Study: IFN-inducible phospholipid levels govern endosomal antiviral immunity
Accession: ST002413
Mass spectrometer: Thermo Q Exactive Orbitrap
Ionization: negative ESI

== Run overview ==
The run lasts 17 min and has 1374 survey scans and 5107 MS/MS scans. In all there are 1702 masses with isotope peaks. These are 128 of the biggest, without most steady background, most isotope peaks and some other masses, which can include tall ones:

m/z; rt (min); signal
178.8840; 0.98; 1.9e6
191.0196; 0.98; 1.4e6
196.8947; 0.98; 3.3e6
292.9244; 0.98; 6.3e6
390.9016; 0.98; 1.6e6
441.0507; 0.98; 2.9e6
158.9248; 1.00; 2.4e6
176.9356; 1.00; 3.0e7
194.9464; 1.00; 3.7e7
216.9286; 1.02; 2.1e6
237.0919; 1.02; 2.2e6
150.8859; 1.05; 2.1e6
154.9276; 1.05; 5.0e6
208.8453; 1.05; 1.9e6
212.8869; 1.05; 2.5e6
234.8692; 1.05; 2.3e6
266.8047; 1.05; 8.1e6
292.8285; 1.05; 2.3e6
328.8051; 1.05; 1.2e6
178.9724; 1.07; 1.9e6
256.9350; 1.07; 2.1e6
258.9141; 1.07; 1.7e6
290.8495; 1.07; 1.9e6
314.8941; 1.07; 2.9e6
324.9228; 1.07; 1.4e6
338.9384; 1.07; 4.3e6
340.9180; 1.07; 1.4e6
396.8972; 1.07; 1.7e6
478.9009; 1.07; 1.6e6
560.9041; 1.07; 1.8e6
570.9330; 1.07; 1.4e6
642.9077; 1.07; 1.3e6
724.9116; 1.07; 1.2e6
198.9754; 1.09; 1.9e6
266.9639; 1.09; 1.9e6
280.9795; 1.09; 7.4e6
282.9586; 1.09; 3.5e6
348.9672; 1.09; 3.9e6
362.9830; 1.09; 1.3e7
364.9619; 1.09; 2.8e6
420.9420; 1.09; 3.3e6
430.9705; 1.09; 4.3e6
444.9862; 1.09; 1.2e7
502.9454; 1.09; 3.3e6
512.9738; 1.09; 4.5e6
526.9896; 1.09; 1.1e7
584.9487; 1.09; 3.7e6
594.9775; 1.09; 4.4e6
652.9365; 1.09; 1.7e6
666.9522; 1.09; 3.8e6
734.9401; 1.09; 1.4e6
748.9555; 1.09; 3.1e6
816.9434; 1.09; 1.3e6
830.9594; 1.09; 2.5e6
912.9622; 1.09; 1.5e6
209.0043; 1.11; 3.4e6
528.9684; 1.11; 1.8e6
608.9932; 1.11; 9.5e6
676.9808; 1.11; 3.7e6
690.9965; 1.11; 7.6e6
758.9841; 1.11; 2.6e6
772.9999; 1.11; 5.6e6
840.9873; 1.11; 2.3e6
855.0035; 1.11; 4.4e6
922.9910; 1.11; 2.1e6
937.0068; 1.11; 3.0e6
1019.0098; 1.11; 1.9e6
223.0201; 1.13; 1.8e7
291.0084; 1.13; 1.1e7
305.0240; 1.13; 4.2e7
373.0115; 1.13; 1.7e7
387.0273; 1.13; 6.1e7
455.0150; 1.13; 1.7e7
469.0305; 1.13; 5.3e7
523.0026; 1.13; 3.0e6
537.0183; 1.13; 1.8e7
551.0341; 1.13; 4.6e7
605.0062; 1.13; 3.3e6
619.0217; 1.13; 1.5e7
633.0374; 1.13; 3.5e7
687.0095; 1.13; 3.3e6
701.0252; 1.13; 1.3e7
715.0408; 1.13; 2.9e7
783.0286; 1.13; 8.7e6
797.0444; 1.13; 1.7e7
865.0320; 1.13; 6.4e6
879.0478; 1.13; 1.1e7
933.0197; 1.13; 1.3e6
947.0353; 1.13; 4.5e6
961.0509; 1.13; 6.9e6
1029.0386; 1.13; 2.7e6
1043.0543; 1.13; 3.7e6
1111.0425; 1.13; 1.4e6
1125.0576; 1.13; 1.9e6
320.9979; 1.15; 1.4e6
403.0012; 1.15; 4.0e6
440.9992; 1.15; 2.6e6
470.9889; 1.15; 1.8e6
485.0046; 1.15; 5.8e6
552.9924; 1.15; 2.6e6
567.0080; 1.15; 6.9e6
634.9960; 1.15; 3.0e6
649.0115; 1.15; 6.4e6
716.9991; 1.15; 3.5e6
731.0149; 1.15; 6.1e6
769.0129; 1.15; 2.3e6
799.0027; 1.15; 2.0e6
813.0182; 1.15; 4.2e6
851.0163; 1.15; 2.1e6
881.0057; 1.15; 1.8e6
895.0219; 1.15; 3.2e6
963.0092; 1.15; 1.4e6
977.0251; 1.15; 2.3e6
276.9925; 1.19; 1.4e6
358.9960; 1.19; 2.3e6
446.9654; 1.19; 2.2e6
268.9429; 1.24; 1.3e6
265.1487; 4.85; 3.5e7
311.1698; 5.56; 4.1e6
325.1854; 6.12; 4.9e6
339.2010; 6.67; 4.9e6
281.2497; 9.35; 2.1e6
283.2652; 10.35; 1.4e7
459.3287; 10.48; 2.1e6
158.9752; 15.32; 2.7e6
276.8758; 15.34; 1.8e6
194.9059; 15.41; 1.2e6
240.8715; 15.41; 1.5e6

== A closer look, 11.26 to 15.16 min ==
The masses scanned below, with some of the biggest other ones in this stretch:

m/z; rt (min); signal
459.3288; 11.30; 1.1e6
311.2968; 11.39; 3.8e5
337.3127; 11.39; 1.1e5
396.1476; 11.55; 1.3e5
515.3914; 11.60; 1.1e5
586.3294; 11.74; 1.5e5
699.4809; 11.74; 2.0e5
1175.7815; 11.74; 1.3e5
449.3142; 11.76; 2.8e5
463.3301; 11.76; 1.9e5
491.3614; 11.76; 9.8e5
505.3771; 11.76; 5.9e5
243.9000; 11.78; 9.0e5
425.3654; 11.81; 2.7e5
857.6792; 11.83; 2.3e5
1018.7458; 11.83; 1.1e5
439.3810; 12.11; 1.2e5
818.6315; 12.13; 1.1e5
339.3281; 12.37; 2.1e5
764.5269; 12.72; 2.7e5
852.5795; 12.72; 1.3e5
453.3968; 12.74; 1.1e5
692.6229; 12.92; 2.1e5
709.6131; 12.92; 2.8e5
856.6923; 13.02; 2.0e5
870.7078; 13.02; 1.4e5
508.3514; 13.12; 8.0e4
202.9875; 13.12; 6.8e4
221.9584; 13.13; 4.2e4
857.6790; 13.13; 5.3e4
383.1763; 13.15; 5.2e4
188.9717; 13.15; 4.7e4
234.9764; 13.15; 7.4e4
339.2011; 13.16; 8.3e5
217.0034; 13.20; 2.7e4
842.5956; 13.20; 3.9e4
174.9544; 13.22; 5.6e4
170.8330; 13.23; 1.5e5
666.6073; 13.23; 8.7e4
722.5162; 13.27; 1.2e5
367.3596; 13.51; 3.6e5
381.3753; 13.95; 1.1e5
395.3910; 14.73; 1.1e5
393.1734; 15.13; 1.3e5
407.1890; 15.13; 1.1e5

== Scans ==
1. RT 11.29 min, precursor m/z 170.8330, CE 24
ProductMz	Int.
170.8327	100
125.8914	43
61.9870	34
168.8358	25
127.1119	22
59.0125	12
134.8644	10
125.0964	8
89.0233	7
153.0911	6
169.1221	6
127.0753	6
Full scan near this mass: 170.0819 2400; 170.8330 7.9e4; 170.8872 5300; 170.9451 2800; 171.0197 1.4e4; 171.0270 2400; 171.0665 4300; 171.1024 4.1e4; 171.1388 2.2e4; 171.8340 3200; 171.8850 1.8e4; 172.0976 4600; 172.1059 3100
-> Formula: undetermined. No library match. The spectrum may be mixed.

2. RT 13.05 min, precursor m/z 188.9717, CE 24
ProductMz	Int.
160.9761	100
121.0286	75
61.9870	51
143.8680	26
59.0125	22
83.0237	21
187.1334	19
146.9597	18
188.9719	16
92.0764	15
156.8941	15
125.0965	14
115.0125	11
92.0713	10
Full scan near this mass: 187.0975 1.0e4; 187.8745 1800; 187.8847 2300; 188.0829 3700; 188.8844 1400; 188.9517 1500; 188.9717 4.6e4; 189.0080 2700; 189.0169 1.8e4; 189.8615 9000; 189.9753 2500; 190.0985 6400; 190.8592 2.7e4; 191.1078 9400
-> Mass differences fit CO to 160.9761. Formula: undetermined. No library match.

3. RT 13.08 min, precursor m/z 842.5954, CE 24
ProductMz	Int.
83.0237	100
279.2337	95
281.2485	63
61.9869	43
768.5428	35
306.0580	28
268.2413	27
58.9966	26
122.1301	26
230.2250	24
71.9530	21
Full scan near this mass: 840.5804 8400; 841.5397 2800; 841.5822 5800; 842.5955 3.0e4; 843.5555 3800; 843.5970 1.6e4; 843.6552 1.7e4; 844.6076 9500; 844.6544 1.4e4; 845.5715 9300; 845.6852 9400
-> Best ion formula, uncertain: C46H85NO10P-.

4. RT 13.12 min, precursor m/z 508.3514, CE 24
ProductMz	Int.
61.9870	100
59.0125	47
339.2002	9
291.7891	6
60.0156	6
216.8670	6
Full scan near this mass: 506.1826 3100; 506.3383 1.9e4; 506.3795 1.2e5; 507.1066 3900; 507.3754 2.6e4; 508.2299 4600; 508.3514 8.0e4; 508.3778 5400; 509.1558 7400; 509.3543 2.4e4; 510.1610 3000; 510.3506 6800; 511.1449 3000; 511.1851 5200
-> Candidate ion formulas, none certain: C25H50NO9-, score 0.29. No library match.

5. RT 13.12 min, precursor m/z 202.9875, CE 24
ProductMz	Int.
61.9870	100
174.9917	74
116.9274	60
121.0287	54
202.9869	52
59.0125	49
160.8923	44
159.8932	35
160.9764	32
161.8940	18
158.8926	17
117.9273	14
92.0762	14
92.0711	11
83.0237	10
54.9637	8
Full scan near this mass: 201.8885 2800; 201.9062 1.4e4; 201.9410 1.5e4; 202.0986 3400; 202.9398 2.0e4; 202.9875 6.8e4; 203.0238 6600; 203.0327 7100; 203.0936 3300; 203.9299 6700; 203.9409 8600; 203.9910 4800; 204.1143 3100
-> Likely inorganic or metal-containing ion. A better scan would help confirm this.

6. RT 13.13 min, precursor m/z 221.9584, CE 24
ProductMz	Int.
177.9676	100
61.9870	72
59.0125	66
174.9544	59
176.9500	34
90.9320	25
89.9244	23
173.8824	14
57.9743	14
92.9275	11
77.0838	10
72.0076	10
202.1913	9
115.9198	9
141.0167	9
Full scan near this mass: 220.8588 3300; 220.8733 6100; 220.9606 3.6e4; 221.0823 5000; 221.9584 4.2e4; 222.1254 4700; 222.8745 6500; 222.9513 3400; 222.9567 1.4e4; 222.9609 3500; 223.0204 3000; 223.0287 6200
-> Likely inorganic or metal-containing ion.

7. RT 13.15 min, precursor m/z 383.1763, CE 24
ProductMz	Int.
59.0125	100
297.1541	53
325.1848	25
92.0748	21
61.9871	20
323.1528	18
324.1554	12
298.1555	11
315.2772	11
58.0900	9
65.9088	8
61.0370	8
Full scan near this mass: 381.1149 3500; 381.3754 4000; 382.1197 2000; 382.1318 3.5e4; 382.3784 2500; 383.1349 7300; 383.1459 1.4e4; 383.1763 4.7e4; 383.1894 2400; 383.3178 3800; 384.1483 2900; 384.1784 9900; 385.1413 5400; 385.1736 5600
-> Candidate ion formulas, none certain: C22H24FN2O3-, score 0.14. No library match.

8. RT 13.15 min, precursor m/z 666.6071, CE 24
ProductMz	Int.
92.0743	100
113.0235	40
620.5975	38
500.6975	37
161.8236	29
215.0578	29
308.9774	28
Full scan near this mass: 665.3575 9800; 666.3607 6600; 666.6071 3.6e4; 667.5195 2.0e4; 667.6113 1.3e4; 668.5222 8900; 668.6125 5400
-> Best ion formula, uncertain: C41H80NO5-. Some main peaks are unassigned, so the spectrum may be mixed.

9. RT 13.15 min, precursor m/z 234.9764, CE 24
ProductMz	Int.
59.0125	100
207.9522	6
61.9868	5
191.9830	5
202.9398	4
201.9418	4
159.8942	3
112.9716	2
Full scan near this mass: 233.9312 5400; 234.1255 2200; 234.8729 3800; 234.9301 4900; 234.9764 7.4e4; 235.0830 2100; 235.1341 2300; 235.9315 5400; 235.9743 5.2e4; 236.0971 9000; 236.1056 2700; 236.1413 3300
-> Candidate ion formulas, none certain: C6H4ClN2O6-, score 0.50. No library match.

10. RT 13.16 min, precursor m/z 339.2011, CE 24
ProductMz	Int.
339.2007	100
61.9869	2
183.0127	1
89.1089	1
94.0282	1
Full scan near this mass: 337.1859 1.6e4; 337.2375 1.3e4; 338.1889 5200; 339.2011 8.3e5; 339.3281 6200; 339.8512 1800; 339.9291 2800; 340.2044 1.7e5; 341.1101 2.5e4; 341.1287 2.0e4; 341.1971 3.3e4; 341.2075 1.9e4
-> Best ion formula, uncertain: C19H31O3S-. A better scan would help confirm this.

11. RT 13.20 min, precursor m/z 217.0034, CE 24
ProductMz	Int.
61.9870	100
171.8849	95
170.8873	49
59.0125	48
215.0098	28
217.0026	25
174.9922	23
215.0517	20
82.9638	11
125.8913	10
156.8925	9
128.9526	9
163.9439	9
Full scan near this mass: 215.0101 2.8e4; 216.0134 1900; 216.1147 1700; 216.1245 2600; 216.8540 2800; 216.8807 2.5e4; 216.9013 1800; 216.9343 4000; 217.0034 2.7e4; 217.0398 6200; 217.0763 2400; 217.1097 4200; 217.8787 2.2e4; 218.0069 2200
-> Formula: undetermined. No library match. The spectrum may be mixed.

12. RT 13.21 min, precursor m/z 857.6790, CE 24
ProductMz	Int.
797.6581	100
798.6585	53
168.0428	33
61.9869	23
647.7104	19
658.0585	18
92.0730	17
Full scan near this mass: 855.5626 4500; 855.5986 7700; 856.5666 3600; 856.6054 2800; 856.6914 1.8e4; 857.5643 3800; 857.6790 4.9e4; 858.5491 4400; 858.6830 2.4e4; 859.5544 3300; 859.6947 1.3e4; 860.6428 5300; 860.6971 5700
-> Fragments are those of a sphingomyelin. Mass fits SM 42:2;O2, C47H93N2O6P, as [M+HCOO]-.
Peak formulas, by exact mass:
92.0730 = C3H10NO2-
168.0428 = C4H11NO4P-
647.7104 = C45H91O-
797.6581 = C46H90N2O6P-

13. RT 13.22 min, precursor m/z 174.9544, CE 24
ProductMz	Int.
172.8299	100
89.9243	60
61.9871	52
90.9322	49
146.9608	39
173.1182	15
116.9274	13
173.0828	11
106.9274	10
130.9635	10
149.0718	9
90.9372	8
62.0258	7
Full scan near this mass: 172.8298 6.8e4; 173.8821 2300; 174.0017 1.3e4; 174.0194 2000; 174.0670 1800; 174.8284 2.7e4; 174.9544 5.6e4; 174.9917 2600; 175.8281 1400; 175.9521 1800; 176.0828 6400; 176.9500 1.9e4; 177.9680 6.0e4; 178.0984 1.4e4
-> Likely inorganic or metal-containing ion.

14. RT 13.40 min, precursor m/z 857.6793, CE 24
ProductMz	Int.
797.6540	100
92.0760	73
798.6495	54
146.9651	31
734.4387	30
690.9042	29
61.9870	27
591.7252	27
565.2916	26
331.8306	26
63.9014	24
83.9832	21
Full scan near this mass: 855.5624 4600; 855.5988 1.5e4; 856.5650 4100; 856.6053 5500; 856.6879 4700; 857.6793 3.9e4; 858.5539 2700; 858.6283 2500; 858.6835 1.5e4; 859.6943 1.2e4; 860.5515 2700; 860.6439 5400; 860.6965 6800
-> Ion formula C48H94N2O8P-; adduct and structure open. A better scan would help confirm this.
Peak formulas, by exact mass:
797.6540 = C46H90N2O6P-

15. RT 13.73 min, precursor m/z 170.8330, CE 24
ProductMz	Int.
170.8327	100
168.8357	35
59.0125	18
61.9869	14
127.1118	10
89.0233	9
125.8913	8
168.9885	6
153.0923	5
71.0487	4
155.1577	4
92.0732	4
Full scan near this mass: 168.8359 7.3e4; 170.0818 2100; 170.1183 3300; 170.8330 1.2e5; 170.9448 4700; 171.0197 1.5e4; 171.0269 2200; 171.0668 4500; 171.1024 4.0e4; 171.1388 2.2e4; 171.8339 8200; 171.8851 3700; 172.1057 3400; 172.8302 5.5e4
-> Formula: undetermined. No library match.

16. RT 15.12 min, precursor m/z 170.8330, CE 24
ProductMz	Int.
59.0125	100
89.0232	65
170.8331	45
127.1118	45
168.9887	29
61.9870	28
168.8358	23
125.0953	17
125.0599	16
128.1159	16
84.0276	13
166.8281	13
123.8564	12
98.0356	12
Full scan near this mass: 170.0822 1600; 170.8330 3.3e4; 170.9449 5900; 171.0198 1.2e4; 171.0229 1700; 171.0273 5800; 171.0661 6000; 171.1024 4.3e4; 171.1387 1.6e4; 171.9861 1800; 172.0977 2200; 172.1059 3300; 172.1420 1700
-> Formula: undetermined. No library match. The spectrum may be mixed.

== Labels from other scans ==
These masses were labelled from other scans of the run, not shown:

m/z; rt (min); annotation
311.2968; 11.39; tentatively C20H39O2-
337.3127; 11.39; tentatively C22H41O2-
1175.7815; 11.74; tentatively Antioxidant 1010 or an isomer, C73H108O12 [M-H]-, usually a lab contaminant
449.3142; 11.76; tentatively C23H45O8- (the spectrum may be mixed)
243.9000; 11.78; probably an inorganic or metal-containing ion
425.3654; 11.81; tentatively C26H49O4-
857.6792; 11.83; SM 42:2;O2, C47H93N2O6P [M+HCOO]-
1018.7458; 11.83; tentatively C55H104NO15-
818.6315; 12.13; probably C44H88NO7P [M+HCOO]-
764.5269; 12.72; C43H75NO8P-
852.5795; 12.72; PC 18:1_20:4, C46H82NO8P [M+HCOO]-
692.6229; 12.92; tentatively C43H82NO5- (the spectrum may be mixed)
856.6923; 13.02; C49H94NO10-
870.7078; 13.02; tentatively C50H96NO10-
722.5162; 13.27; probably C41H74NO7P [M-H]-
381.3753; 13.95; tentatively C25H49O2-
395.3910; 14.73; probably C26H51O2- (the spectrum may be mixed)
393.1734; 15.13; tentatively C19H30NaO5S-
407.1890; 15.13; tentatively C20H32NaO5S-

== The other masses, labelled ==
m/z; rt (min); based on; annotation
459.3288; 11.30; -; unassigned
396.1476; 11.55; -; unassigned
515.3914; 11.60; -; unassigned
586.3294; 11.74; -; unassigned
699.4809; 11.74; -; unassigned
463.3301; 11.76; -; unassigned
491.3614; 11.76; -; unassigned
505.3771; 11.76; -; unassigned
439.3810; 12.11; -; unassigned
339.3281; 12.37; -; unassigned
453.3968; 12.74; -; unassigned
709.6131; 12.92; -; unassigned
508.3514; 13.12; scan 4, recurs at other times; unassigned (perhaps background, or a peak's tail)
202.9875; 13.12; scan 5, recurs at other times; probably an inorganic or metal-containing ion (perhaps background, or a peak's tail)
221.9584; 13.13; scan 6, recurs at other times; probably an inorganic or metal-containing ion (perhaps background, or a peak's tail)
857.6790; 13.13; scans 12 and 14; SM 42:2;O2, C47H93N2O6P [M+HCOO]-
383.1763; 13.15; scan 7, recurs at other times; unassigned (perhaps background, or a peak's tail)
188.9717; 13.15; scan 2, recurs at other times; unassigned (perhaps background, or a peak's tail)
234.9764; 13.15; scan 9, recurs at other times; unassigned (perhaps background, or a peak's tail)
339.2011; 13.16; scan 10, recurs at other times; tentatively C19H31O3S- (perhaps background, or a peak's tail)
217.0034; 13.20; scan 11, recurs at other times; unassigned (perhaps background, or a peak's tail)
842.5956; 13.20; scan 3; tentatively C46H85NO10P-
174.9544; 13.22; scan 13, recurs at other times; probably an inorganic or metal-containing ion (perhaps background, or a peak's tail)
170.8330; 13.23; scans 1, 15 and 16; unassigned
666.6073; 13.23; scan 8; tentatively C41H80NO5- (the spectrum may be mixed)
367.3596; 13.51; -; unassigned